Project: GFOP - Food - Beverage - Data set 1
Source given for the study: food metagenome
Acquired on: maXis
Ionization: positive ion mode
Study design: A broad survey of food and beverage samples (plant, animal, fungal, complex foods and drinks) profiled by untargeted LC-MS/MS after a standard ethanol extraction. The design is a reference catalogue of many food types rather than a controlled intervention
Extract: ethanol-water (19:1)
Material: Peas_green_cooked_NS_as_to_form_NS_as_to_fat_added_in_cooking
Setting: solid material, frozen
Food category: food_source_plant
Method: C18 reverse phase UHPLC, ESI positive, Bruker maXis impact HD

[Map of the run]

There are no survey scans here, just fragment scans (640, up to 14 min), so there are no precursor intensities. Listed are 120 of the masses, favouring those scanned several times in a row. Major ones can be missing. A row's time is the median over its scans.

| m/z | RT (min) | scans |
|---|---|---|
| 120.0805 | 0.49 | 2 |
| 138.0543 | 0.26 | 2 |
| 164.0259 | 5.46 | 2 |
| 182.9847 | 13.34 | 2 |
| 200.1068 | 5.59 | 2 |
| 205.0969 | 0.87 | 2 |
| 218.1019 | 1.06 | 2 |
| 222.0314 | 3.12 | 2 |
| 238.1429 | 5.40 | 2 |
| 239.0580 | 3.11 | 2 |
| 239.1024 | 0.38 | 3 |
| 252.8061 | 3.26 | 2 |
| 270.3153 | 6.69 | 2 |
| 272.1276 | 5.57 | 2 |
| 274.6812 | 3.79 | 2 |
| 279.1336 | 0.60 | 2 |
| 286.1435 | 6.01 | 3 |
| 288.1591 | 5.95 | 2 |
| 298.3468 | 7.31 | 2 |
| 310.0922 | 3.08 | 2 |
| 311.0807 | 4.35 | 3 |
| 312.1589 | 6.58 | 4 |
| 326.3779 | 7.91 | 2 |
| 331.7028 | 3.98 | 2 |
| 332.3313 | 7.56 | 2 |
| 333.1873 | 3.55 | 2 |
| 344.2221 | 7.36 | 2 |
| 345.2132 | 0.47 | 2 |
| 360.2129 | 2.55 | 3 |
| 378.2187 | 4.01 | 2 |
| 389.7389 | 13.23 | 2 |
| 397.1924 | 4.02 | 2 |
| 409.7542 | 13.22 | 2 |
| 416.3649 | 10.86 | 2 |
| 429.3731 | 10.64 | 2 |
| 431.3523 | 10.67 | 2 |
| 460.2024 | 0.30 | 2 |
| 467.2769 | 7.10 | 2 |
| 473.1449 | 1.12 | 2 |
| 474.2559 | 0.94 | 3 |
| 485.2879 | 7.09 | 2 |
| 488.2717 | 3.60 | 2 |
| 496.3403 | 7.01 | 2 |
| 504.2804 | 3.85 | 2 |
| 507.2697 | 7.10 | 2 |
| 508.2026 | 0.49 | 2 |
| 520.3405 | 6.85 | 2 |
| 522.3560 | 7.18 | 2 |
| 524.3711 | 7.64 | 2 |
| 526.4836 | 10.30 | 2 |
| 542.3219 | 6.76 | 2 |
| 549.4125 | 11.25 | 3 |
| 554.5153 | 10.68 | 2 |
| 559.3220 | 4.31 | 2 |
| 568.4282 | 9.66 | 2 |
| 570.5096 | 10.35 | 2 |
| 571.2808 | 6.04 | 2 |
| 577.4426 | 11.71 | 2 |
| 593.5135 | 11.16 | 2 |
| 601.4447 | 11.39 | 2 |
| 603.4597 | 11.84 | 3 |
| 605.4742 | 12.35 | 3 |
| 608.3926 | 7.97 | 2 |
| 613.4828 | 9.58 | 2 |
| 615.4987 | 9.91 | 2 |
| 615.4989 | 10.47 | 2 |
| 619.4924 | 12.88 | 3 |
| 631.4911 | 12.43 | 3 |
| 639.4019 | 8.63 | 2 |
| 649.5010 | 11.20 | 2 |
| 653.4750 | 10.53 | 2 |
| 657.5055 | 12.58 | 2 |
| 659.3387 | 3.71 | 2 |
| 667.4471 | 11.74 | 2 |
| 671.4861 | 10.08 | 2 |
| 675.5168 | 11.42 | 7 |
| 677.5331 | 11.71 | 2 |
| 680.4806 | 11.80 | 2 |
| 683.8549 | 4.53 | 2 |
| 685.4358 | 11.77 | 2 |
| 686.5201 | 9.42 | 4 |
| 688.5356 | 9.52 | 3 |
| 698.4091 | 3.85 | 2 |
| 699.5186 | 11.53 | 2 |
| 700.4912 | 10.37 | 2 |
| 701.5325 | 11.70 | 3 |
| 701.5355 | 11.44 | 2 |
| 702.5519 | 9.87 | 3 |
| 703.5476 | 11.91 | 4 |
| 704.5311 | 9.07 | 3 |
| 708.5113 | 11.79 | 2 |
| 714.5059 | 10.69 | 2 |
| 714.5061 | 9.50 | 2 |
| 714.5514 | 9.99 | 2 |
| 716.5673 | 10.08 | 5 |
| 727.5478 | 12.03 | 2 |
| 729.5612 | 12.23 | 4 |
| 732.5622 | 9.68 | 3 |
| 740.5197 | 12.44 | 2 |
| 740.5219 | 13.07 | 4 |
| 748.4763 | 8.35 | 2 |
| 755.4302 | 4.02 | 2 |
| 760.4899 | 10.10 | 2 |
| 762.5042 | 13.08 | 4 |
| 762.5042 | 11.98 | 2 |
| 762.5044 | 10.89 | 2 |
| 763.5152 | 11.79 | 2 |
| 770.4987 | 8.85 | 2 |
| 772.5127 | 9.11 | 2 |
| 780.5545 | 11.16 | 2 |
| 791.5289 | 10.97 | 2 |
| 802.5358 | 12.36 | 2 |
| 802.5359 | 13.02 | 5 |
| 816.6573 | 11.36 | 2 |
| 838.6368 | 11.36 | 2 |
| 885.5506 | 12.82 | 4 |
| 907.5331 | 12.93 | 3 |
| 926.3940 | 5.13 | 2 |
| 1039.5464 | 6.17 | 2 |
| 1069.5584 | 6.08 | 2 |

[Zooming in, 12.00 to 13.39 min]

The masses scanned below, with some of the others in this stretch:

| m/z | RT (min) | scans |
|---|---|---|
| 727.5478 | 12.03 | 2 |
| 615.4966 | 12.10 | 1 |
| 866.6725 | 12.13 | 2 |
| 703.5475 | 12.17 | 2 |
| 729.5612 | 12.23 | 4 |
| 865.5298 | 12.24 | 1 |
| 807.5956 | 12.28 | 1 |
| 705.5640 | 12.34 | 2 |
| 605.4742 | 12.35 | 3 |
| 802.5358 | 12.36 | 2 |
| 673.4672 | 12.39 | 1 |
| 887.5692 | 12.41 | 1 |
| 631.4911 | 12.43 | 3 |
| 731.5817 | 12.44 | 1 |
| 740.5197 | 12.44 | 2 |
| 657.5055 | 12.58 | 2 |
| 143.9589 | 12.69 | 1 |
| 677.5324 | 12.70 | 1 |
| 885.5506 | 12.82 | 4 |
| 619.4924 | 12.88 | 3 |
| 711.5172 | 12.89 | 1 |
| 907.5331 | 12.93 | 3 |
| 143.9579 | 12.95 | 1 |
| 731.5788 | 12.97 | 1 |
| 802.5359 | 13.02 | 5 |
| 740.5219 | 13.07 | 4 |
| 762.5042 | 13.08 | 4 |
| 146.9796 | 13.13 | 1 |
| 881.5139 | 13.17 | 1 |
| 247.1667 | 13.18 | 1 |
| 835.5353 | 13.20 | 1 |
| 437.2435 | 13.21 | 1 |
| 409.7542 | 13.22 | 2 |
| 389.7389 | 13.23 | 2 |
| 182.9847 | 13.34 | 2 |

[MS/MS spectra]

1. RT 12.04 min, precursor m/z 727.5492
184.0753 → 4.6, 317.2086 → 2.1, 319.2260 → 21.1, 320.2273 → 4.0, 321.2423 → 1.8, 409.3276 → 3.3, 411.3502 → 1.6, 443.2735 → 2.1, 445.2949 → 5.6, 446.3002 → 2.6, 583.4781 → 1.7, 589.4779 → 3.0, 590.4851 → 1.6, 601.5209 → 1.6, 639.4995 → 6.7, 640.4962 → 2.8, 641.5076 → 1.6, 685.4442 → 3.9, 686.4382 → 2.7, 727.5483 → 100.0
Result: Tentative composition C43H76NaO7+.
Annotated peaks: m/z 319.2260 C20H31O3+; m/z 321.2423 C20H33O3+; m/z 409.3276 C23H46NaO4+; m/z 443.2735 C25H40NaO5+; m/z 445.2949 C27H41O5+; m/z 589.4779 C35H66NaO5+; m/z 601.5209 C39H69O4+; m/z 639.4995 C41H67O5+; m/z 641.5076 C39H70NaO5+ (loss of C4H6O2); m/z 727.5483 C43H76NaO7+ precursor

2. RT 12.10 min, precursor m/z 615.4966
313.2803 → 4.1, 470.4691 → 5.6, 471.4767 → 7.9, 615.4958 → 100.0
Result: Tentative composition C39H67O5+. A better scan would help confirm this.

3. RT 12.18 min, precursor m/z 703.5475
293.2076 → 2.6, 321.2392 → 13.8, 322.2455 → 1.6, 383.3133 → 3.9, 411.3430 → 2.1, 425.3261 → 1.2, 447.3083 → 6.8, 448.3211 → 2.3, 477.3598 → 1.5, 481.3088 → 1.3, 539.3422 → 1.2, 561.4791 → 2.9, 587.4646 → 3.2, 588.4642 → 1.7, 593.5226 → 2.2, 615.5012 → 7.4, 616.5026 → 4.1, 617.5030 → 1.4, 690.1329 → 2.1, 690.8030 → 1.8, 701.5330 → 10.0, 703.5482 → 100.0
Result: Tentative composition C41H76NaO7+.
Annotated peaks: m/z 293.2076 C16H30NaO3+; m/z 321.2392 C18H34NaO3+; m/z 411.3430 C23H48NaO4+; m/z 425.3261 C25H45O5+; m/z 447.3083 C25H44NaO5+; m/z 587.4646 C35H64NaO5+; m/z 593.5226 C39H70NaO2+; m/z 703.5482 C41H76NaO7+ precursor

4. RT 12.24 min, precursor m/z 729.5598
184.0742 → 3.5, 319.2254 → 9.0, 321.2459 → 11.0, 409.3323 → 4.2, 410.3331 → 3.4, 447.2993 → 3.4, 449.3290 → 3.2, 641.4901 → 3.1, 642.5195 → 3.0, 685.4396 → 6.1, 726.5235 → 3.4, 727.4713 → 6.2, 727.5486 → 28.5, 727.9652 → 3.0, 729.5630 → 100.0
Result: Tentative composition C43H78NaO7+. A better scan would help confirm this.

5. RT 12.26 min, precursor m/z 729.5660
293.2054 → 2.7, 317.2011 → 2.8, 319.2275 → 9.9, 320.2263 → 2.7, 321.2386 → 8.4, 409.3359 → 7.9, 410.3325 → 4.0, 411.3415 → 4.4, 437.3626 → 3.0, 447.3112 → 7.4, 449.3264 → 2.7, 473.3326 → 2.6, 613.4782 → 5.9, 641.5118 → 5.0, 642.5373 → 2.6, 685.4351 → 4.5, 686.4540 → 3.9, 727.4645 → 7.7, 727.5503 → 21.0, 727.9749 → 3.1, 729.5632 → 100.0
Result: Tentative composition C43H78NaO7+. A better scan would help confirm this.

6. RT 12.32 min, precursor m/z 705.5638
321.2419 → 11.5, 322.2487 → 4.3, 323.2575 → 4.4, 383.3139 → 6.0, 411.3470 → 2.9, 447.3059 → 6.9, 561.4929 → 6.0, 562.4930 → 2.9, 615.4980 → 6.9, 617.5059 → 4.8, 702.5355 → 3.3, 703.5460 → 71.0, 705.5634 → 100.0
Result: Tentative composition C41H78NaO7+. A better scan would help confirm this.

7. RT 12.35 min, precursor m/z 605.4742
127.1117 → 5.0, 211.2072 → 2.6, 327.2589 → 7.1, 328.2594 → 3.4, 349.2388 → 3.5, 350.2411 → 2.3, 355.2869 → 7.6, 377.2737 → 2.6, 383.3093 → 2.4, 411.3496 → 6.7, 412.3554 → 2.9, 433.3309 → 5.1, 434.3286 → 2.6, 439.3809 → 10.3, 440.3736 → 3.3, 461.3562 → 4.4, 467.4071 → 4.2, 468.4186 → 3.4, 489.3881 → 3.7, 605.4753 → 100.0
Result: Ion formula C35H66NaO6+; adduct and structure open.

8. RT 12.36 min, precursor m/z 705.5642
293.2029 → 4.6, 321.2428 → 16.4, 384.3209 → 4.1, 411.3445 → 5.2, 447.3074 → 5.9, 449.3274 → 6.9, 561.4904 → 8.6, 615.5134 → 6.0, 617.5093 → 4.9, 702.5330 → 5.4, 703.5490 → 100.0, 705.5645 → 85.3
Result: Tentative composition C41H78NaO7+. A better scan would help confirm this.

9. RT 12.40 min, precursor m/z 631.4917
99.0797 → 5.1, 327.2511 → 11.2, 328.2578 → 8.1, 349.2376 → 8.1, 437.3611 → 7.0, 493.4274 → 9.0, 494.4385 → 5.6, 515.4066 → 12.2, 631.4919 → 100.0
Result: Tentative composition C37H68NaO6+.
Annotated peaks: m/z 99.0797 C6H11O+; m/z 349.2376 C21H33O4+; m/z 515.4066 C31H56NaO4+; m/z 631.4919 C37H68NaO6+ precursor

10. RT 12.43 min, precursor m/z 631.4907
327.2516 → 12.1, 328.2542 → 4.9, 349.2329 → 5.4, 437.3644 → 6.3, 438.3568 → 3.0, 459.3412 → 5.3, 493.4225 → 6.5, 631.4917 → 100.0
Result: Tentative composition C37H68NaO6+.
Annotated peaks: m/z 349.2329 C19H34NaO4+; m/z 459.3412 C27H48NaO4+; m/z 631.4917 C37H68NaO6+ precursor

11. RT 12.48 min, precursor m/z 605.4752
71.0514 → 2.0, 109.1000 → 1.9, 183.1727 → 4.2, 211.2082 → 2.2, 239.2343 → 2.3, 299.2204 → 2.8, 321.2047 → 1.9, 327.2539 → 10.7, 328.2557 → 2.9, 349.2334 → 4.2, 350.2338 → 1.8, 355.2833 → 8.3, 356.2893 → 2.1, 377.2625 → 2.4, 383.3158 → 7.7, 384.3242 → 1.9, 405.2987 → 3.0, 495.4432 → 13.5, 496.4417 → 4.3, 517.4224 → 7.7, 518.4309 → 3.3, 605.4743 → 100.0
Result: Ion formula C35H66NaO6+; adduct and structure open. (p = 0.98). Class: Glycerolipids.
Annotated peaks: m/z 327.2539 C19H35O4+; m/z 349.2334 C19H34NaO4+; m/z 383.3158 C23H43O4+; m/z 405.2987 C23H42NaO4+; m/z 605.4743 C35H66NaO6+ precursor

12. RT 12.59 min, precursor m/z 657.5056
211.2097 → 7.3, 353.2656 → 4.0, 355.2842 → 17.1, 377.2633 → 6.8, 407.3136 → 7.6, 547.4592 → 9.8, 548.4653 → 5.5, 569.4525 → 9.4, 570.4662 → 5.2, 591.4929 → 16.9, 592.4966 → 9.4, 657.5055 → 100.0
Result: C39H70NaO6+; most likely C39H70O6 as [M+Na]+. No structure assigned. (p = 0.88). Class: Glycerolipids. A better scan would help confirm this.
Annotated peaks: m/z 353.2656 C19H38NaO4+; m/z 355.2842 C21H39O4+; m/z 377.2633 C21H38NaO4+; m/z 570.4662 C37H62O4+•; m/z 591.4929 C35H68NaO5+ (loss of C4H2O); m/z 657.5055 C39H70NaO6+ precursor

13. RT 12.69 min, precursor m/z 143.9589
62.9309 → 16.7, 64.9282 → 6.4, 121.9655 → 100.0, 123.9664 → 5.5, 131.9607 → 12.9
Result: Likely inorganic or metal-containing ion. (p = 0.80)

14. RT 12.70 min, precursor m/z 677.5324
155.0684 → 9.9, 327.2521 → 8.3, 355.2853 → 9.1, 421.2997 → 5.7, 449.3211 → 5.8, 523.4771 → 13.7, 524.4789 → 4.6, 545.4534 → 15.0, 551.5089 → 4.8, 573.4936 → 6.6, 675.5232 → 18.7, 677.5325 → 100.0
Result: Tentative composition C39H74NaO7+. (p = 0.80). Class: Glycerolipids.
Annotated peaks: m/z 155.0684 C6H12NaO3+; m/z 327.2521 C19H35O4+; m/z 355.2853 C21H39O4+; m/z 449.3211 C25H46NaO5+; m/z 545.4534 C33H62NaO4+; m/z 677.5325 C39H74NaO7+ precursor

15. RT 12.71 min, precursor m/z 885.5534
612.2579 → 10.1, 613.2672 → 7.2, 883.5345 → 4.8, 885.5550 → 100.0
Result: C55H73N4O6+; most likely C55H72N4O6 as [M+H]+. No structure assigned. (p = 0.80). Class: Tetrapyrroles and derivatives. A better scan would help confirm this.
Annotated peaks: m/z 612.2579 C39H36N2O5+•; m/z 613.2672 C39H37N2O5+; m/z 885.5550 C55H73N4O6+ precursor

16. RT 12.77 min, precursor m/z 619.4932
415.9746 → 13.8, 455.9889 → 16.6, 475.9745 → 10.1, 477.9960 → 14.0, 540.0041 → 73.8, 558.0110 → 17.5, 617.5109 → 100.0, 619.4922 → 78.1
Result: Ion formula C36H68NaO6+; adduct and structure open. A better scan would help confirm this. Much of the strong signal is not assigned to this ion.

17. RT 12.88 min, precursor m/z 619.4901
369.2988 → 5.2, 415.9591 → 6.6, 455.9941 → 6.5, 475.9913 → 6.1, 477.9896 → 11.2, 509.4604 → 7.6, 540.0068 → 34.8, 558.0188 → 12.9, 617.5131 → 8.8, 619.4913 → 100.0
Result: Ion formula C36H68NaO6+; adduct and structure open. A better scan would help confirm this.

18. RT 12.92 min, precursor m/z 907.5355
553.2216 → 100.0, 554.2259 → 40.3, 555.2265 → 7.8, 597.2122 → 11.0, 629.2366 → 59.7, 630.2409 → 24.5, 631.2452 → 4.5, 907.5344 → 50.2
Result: Tentative composition C55H72N4NaO6+. (p = 0.51).
Ranked candidates for C55H72N4O6 [M+Na]+: Pheophytin-b, C=Cc1c(C)c2cc3nc(c4c5[nH]c(cc6nc(cc1[nH]2)C(C=O)=C6CC)c(C)c5C(=O)C4C(=O)OC)C(CCC(=O)OCC=C(C)CCCC(C)CCCC(C)CCCC(C)C)C3C, p=0.12; other, p=0.88
Annotated peaks: m/z 597.2122 C34H30N4NaO5+; m/z 907.5344 C55H72N4NaO6+ precursor

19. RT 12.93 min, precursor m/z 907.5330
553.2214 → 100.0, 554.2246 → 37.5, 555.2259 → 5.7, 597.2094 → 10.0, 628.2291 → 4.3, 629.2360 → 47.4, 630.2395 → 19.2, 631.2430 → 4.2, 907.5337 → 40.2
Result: Tentative composition C55H72N4NaO6+. (p = 0.51).
Ranked candidates for C55H72N4O6 [M+Na]+: Pheophytin-b, C=Cc1c(C)c2cc3nc(c4c5[nH]c(cc6nc(cc1[nH]2)C(C=O)=C6CC)c(C)c5C(=O)C4C(=O)OC)C(CCC(=O)OCC=C(C)CCCC(C)CCCC(C)CCCC(C)C)C3C, p=0.13; other, p=0.87
Annotated peaks: m/z 597.2094 C34H30N4NaO5+; m/z 907.5337 C55H72N4NaO6+ precursor

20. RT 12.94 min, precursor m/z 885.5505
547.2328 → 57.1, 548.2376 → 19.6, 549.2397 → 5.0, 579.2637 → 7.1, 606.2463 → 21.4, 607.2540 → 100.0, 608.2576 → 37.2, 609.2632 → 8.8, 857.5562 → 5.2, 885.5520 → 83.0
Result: C55H73N4O6+; most likely C55H72N4O6 as [M+H]+. No structure assigned. (p = 0.90). Class: Tetrapyrroles and derivatives.
Annotated peaks: m/z 547.2328 C33H31N4O4+; m/z 606.2463 C35H34N4O6+•; m/z 607.2540 C35H35N4O6+; m/z 857.5562 C54H73N4O5+ (loss of CO); m/z 885.5520 C55H73N4O6+ precursor

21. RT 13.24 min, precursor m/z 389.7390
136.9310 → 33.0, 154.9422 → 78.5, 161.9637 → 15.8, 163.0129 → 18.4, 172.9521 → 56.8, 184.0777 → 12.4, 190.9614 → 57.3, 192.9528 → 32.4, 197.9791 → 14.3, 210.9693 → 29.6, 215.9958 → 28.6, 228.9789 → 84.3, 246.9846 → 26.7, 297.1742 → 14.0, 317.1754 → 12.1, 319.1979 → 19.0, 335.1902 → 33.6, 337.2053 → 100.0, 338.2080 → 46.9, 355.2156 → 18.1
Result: Likely inorganic or metal-containing ion. (p = 0.80)

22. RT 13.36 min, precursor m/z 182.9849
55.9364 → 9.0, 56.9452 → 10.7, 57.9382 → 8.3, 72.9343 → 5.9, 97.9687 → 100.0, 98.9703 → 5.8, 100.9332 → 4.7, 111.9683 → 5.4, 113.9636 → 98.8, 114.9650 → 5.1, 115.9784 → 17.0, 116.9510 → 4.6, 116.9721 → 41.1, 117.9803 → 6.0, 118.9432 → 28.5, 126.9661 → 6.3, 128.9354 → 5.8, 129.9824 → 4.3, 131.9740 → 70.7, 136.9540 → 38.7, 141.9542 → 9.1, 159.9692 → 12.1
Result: Likely inorganic or metal-containing ion. (p = 0.80)

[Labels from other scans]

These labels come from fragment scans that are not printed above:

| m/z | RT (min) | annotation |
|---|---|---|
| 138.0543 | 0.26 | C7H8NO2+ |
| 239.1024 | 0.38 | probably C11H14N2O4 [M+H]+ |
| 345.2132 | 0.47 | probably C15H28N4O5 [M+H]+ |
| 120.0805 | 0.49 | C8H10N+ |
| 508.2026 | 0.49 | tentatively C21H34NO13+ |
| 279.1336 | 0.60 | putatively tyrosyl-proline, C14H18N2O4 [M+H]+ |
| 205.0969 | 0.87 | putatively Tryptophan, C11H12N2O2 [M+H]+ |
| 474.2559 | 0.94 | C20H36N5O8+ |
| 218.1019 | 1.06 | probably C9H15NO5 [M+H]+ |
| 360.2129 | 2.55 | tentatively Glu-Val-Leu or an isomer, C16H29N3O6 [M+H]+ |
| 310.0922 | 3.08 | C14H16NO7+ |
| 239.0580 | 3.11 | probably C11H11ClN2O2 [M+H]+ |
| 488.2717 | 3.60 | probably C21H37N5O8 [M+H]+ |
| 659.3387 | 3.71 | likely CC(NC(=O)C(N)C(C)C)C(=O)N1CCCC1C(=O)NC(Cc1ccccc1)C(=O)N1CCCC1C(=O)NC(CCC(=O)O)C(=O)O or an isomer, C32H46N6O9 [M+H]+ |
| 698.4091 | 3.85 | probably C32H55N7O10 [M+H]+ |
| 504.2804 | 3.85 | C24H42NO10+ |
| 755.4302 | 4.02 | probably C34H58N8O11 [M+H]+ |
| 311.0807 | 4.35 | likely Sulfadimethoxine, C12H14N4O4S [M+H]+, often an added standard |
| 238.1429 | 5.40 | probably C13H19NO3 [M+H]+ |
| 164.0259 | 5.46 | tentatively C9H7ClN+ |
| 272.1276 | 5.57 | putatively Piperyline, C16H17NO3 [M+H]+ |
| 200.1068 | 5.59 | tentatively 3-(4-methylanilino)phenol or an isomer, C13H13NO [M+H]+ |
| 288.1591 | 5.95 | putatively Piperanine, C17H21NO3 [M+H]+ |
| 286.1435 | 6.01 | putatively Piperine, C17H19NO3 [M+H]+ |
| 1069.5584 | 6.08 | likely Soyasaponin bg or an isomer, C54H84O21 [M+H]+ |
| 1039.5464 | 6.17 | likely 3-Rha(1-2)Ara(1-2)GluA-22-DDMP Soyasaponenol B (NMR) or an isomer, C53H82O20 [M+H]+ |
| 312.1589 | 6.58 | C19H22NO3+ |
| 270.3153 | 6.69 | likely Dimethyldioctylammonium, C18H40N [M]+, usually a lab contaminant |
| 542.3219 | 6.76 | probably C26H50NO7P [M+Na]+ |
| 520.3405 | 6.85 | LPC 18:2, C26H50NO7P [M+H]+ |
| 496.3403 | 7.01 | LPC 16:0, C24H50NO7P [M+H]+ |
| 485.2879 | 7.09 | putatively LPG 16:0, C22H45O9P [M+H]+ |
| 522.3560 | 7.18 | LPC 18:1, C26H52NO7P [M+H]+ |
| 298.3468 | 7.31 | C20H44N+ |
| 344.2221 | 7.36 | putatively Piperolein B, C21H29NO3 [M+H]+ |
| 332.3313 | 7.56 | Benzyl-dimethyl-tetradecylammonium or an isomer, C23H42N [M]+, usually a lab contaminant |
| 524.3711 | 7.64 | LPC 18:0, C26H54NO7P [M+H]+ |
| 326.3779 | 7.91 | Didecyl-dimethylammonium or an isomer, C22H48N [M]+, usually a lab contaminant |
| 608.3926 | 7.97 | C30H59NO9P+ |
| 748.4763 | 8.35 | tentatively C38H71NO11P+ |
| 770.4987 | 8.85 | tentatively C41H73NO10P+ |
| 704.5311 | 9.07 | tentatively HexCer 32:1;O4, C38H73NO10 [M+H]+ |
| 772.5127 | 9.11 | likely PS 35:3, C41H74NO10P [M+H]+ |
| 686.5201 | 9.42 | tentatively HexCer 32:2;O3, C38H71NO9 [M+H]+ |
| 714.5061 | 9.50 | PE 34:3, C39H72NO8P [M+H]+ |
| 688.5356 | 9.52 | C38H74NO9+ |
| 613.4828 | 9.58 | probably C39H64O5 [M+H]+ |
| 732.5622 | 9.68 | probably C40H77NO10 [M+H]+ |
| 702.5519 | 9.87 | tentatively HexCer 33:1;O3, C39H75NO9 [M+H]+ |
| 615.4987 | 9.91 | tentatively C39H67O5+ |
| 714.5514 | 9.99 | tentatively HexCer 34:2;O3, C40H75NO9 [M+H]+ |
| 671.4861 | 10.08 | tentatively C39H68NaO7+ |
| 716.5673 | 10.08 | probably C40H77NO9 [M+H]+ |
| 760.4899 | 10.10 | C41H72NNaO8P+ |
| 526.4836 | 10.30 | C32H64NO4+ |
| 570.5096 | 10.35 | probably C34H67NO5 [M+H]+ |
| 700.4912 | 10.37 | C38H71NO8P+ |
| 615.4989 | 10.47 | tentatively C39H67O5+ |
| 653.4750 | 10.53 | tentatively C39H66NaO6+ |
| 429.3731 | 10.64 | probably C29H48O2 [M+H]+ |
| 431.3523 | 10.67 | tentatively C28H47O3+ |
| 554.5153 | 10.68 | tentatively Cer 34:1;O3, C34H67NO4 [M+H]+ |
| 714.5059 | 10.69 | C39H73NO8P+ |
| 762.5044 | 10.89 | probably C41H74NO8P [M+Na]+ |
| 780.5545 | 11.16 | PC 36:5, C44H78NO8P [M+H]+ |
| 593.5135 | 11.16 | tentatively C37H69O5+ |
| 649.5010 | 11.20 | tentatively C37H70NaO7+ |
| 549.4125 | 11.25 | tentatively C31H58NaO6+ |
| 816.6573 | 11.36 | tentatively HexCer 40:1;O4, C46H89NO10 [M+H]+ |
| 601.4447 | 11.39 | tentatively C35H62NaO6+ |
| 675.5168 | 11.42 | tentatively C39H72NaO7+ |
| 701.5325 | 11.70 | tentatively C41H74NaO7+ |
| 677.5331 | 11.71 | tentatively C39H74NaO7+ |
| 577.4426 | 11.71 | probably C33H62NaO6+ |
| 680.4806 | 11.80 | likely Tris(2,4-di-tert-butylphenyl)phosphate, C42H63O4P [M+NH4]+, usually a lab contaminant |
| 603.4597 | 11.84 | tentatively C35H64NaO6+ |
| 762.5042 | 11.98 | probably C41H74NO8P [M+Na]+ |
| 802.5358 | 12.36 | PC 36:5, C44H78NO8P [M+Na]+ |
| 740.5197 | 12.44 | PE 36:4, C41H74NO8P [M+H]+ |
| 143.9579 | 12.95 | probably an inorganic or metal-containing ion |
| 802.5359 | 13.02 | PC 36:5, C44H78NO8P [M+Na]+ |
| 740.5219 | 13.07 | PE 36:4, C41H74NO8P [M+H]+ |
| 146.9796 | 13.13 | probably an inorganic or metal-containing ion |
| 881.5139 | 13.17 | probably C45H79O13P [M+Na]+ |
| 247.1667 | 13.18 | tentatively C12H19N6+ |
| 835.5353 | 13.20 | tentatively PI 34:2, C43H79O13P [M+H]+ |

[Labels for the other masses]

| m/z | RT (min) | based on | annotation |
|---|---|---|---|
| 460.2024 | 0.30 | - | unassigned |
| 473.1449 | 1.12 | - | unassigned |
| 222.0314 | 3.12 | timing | probably [M+H-NH3]+ of the molecule that gives 239.0580 (C11H11ClN2O2) |
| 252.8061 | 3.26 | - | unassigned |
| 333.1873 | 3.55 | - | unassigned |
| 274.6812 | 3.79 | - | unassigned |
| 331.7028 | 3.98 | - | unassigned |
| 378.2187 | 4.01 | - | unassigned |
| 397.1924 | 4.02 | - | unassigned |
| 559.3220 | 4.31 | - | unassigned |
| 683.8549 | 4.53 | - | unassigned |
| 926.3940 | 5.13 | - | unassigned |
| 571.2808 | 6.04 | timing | probably [2M+H]+ of the molecule that gives 286.1435 (putatively Piperine) |
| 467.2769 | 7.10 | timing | probably [M+H-H2O]+ of the molecule that gives 485.2879 (putatively LPG 16:0) |
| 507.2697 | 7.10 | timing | probably [M+Na]+ of the molecule that gives 485.2879 (putatively LPG 16:0) |
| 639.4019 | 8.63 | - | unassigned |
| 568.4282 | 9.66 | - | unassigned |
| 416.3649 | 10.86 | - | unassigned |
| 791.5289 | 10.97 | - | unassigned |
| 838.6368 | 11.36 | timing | probably [M+Na]+ of the molecule that gives 816.6573 (tentatively HexCer 40:1;O4) |
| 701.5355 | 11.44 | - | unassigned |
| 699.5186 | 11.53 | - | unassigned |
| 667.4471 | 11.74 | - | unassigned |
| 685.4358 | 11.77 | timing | probably [M+Na]+ of the molecule that gives 680.4806 (likely Tris(2,4-di-tert-butylphenyl)phosphate), usually a lab contaminant |
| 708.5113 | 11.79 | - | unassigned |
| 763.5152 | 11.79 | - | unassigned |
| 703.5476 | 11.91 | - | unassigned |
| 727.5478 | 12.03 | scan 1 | tentatively C43H76NaO7+ |
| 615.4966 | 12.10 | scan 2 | tentatively C39H67O5+ |
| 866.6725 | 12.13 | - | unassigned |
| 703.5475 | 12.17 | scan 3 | tentatively C41H76NaO7+ |
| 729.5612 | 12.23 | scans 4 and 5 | tentatively C43H78NaO7+ |
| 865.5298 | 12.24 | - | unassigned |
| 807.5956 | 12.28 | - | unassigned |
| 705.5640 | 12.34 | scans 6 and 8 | tentatively C41H78NaO7+ |
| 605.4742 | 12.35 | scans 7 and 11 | probably C35H66NaO6+ |
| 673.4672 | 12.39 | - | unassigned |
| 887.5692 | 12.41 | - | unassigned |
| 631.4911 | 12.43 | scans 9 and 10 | tentatively C37H68NaO6+ |
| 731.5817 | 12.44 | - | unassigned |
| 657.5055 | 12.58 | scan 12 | probably C39H70O6 [M+Na]+ |
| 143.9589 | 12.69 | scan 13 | probably an inorganic or metal-containing ion |
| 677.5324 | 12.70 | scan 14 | tentatively C39H74NaO7+ |
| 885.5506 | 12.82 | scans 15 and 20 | probably C55H72N4O6 [M+H]+ |
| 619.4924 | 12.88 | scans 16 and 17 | probably C36H68NaO6+ (the spectrum may be mixed) |
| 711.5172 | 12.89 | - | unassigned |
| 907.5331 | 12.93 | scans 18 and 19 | tentatively C55H72N4NaO6+ |
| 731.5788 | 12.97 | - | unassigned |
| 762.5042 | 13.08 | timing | probably [M+Na]+ of the molecule that gives 740.5219 (PE 36:4) |
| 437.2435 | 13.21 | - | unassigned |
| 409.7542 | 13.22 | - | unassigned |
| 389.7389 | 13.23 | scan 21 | probably an inorganic or metal-containing ion |
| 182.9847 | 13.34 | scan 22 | probably an inorganic or metal-containing ion |

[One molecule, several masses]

- At 3.11 min, 2 masses probably come from one molecule, C11H11ClN2O2: 239.0580 [M+H]+ and 222.0314 [M+H-NH3]+.
- At 6.01 min, 2 masses probably come from one molecule, putatively Piperine (C17H19NO3): 286.1435 [M+H]+ and 571.2808 [2M+H]+.
- At 7.09 min, 3 masses probably come from one molecule, putatively LPG 16:0 (C22H45O9P): 485.2879 [M+H]+, 507.2697 [M+Na]+ and 467.2769 [M+H-H2O]+.
- At 11.36 min, 2 masses probably come from one molecule, tentatively HexCer 40:1;O4 (C46H89NO10): 816.6573 [M+H]+ and 838.6368 [M+Na]+.
- At 11.80 min, 2 masses probably come from one molecule, likely Tris(2,4-di-tert-butylphenyl)phosphate (C42H63O4P), usually a lab contaminant: 680.4806 [M+NH4]+ and 685.4358 [M+Na]+.
- At 13.07 min, 2 masses probably come from one molecule, PE 36:4 (C41H74NO8P): 740.5219 [M+H]+ and 762.5042 [M+Na]+.